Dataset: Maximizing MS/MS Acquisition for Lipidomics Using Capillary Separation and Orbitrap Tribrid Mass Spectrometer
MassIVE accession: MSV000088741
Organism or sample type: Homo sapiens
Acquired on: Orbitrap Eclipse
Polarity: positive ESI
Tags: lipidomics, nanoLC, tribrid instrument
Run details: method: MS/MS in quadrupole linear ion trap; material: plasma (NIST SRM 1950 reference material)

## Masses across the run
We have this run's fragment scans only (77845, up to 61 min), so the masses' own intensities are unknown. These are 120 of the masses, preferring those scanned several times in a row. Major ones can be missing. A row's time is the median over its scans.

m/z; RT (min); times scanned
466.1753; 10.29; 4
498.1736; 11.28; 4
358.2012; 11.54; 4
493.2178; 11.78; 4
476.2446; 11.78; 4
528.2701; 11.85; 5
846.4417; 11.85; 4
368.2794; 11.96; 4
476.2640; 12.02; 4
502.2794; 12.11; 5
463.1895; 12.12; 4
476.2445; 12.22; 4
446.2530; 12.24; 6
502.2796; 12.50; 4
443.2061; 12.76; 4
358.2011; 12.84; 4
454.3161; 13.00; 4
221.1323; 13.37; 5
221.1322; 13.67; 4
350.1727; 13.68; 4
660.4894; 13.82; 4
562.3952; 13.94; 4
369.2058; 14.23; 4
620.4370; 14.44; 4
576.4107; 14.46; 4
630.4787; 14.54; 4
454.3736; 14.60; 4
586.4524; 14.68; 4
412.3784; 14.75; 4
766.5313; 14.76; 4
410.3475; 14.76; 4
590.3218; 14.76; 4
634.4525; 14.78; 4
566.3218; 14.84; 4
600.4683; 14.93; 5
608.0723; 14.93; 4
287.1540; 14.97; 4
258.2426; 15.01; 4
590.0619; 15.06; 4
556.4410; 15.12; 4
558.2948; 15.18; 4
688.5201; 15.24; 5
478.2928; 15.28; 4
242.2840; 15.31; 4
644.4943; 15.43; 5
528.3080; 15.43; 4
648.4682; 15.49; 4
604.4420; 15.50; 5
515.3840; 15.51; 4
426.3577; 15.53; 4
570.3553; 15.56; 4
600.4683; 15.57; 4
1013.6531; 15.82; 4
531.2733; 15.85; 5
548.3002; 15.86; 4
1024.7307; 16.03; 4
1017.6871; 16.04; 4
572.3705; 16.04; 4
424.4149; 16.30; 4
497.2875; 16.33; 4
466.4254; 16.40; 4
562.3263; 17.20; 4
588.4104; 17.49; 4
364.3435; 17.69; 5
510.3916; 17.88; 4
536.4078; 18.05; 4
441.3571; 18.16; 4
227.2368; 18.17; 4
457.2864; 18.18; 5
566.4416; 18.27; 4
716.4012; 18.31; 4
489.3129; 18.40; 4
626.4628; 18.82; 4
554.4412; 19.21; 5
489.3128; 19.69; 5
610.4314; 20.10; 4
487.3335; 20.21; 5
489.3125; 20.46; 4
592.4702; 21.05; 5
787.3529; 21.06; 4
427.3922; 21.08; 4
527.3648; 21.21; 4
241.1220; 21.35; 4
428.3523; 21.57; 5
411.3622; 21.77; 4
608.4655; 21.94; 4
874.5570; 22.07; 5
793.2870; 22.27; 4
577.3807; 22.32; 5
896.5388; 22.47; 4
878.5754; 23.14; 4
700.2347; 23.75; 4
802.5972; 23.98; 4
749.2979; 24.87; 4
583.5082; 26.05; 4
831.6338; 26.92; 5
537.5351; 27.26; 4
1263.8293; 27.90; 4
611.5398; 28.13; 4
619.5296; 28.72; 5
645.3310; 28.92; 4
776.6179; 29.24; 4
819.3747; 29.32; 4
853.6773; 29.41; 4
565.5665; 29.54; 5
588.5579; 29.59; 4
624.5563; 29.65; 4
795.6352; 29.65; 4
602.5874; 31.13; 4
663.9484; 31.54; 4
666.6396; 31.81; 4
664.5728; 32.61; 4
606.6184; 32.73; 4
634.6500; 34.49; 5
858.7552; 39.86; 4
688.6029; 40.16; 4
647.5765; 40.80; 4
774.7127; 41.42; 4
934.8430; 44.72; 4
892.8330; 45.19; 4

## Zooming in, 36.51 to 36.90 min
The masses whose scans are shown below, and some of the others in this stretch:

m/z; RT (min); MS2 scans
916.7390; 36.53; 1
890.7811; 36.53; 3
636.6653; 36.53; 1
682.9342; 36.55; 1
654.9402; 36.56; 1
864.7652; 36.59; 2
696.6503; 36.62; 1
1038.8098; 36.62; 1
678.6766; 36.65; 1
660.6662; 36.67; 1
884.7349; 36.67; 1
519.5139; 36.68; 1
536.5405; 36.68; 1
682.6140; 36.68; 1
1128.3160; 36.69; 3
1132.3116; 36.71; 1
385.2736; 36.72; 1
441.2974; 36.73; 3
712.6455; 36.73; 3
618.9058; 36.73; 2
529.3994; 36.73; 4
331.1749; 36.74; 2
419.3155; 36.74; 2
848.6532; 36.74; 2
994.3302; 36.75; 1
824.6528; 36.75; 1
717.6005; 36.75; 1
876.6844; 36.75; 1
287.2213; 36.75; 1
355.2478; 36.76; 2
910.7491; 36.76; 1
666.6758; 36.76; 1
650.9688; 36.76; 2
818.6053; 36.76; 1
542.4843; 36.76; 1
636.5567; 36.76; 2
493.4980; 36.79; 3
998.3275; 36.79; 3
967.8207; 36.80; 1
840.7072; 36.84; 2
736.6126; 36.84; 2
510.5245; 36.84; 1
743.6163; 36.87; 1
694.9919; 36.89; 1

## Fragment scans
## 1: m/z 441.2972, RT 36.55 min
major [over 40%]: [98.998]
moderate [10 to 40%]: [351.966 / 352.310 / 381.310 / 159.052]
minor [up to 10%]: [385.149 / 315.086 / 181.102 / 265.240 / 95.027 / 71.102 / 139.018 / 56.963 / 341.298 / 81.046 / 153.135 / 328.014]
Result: Best ion formula, uncertain: C26H42NaO4+. Another ion of the same compound would help confirm this.

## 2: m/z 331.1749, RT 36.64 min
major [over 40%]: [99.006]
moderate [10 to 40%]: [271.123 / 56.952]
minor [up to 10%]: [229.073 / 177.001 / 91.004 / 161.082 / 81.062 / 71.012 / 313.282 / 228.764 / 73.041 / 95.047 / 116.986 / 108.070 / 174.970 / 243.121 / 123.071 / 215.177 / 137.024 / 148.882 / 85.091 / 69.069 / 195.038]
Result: Not annotated.

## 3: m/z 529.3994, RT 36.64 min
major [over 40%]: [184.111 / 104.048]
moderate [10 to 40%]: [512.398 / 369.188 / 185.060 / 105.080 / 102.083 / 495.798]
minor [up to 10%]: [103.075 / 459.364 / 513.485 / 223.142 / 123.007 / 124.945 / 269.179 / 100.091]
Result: Best ion formula, uncertain: C32H53N2O4+.

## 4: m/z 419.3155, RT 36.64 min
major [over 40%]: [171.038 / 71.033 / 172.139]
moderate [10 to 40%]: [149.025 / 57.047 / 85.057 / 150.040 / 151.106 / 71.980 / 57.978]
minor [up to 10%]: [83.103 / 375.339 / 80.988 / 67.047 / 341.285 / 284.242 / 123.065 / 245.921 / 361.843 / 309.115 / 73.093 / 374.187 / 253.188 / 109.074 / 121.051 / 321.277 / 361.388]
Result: Best ion formula, uncertain: C26H43O4+. A better scan would help confirm this. Much of the strong signal is not assigned to this ion.

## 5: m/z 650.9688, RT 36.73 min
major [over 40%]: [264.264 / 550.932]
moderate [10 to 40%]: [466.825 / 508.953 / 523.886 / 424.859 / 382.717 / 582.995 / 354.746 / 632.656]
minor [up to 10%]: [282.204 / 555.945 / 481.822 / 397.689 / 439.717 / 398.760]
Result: Reads as inorganic or metal-containing ion.

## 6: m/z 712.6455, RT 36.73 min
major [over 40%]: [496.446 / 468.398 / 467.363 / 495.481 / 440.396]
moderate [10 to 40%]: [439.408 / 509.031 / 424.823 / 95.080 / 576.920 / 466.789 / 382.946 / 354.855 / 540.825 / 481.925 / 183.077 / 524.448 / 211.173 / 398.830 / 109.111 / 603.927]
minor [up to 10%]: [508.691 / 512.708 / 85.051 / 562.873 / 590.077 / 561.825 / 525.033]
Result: Best ion formula, uncertain: C43H86NO6+.

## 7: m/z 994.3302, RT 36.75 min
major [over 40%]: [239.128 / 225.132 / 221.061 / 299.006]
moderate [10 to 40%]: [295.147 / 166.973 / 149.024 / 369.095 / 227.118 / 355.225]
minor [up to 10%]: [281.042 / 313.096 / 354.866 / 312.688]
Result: Reads as siloxane background ion. A better scan would help confirm this.

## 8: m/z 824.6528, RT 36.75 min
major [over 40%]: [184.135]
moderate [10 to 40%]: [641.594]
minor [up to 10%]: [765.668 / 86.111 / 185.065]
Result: Best ion formula, uncertain: C48H91NO7P+. Much of the strong signal is not assigned to this ion.

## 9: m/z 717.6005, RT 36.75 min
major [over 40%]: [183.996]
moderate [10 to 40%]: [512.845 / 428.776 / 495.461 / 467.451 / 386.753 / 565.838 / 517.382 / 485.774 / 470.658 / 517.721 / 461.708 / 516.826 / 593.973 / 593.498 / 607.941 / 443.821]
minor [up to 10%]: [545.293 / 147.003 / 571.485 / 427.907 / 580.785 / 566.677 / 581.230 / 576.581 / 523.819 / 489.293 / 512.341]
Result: Best ion formula, uncertain: C43H82NaO6+. Another ion of the same compound would help confirm this.

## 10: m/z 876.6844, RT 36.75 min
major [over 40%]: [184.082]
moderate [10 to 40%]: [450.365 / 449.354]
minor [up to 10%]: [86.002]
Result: Best ion formula, uncertain: C52H95NO7P+. A better scan would help confirm this.

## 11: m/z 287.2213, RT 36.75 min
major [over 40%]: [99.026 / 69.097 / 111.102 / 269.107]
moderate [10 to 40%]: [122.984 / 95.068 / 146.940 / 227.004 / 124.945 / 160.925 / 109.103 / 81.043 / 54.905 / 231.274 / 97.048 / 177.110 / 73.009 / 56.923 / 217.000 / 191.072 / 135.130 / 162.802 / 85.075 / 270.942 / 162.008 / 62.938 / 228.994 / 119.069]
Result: Best ion formula, uncertain: C16H31O4+. A better scan would help confirm this. Much of the strong signal is not assigned to this ion.

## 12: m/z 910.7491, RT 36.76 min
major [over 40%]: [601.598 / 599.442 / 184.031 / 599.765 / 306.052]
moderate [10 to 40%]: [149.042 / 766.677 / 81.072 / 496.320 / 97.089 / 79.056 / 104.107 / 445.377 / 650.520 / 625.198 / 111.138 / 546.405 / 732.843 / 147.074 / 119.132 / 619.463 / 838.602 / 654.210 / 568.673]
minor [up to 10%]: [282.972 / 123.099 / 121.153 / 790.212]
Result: Best ion formula, uncertain: C57H100NO7+. Another ion of the same compound would help confirm this.

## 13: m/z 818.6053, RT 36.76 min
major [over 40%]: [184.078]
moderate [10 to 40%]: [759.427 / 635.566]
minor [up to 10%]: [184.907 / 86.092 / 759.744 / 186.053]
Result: Best ion formula, uncertain: C48H85NO7P+. Much of the strong signal is not assigned to this ion.

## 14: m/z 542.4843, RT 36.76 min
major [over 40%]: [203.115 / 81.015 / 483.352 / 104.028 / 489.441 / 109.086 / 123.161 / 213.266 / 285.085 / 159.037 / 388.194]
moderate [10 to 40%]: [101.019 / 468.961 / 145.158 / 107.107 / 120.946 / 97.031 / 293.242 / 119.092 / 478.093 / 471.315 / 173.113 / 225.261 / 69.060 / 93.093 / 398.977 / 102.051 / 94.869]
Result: Unassigned.

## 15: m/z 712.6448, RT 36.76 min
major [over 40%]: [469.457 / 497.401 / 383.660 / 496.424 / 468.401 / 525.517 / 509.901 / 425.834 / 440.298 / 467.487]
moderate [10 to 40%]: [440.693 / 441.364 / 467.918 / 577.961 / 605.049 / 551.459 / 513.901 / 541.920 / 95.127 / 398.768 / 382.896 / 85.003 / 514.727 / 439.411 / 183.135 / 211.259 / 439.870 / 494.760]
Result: Best ion formula, uncertain: C43H86NO6+. A better scan would help confirm this. Much of the strong signal is not assigned to this ion.

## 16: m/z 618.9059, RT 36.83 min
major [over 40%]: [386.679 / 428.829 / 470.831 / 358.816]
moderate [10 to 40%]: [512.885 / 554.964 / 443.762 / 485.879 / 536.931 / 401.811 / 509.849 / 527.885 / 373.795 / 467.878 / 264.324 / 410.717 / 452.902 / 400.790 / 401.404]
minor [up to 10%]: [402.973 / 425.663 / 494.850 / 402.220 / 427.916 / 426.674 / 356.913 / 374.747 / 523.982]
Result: Reads as inorganic or metal-containing ion.

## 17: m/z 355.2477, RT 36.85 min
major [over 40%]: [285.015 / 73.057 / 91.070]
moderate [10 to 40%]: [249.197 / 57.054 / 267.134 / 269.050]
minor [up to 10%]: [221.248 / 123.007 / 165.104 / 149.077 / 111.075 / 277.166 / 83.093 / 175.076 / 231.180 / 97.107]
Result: Reads as siloxane background ion. A better scan would help confirm this.

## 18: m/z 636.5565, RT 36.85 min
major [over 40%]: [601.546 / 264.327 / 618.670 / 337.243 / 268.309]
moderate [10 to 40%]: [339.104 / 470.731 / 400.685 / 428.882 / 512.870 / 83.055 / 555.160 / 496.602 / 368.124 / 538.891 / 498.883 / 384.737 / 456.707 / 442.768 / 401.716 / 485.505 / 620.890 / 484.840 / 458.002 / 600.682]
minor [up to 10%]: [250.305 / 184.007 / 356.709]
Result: Best ion formula, uncertain: C39H74NO5+. A better scan would help confirm this. Much of the strong signal is not assigned to this ion.

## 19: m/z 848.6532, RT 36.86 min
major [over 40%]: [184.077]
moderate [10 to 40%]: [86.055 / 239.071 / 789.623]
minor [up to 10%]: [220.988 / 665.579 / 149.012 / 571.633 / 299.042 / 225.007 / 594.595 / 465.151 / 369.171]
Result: Best ion formula, uncertain: C50H91NO7P+.

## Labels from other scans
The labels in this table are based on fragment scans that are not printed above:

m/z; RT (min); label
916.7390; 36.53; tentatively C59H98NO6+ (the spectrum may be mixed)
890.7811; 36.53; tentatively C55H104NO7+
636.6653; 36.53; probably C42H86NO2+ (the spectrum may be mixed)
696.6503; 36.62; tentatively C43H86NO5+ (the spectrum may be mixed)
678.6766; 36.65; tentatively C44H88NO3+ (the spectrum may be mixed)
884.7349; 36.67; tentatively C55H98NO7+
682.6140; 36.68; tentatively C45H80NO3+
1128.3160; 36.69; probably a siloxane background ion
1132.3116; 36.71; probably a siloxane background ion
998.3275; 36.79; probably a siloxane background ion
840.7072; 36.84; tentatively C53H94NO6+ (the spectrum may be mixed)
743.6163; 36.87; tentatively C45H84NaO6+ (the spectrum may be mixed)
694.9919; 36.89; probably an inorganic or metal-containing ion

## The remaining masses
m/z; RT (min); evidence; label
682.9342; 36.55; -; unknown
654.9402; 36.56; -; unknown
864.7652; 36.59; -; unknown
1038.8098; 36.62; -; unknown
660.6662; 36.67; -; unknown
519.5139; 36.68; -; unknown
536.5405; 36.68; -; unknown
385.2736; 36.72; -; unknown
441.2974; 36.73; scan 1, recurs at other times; tentatively C26H42NaO4+ (perhaps background, or a peak's tail)
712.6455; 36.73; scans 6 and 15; tentatively C43H86NO6+
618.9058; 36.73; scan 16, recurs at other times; probably an inorganic or metal-containing ion (perhaps background, or a peak's tail)
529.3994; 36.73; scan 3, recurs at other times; tentatively C32H53N2O4+ (perhaps background, or a peak's tail)
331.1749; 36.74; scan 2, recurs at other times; unknown (perhaps background, or a peak's tail)
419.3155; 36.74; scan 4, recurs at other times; tentatively C26H43O4+ (the spectrum may be mixed) (perhaps background, or a peak's tail)
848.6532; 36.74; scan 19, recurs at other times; tentatively C50H91NO7P+ (perhaps background, or a peak's tail)
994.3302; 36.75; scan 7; probably a siloxane background ion
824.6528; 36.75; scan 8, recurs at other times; tentatively C48H91NO7P+ (the spectrum may be mixed) (perhaps background, or a peak's tail)
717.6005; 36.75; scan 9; tentatively C43H82NaO6+
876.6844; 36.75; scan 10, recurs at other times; tentatively C52H95NO7P+ (perhaps background, or a peak's tail)
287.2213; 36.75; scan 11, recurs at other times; tentatively C16H31O4+ (the spectrum may be mixed) (perhaps background, or a peak's tail)
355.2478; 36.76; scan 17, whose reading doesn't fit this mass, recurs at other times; unknown (perhaps background, or a peak's tail)
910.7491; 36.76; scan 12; tentatively C57H100NO7+
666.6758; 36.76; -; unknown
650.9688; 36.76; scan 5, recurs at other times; probably an inorganic or metal-containing ion (perhaps background, or a peak's tail)
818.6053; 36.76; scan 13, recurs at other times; tentatively C48H85NO7P+ (the spectrum may be mixed) (perhaps background, or a peak's tail)
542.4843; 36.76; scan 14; unknown
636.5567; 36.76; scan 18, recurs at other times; tentatively C39H74NO5+ (the spectrum may be mixed) (perhaps background, or a peak's tail)
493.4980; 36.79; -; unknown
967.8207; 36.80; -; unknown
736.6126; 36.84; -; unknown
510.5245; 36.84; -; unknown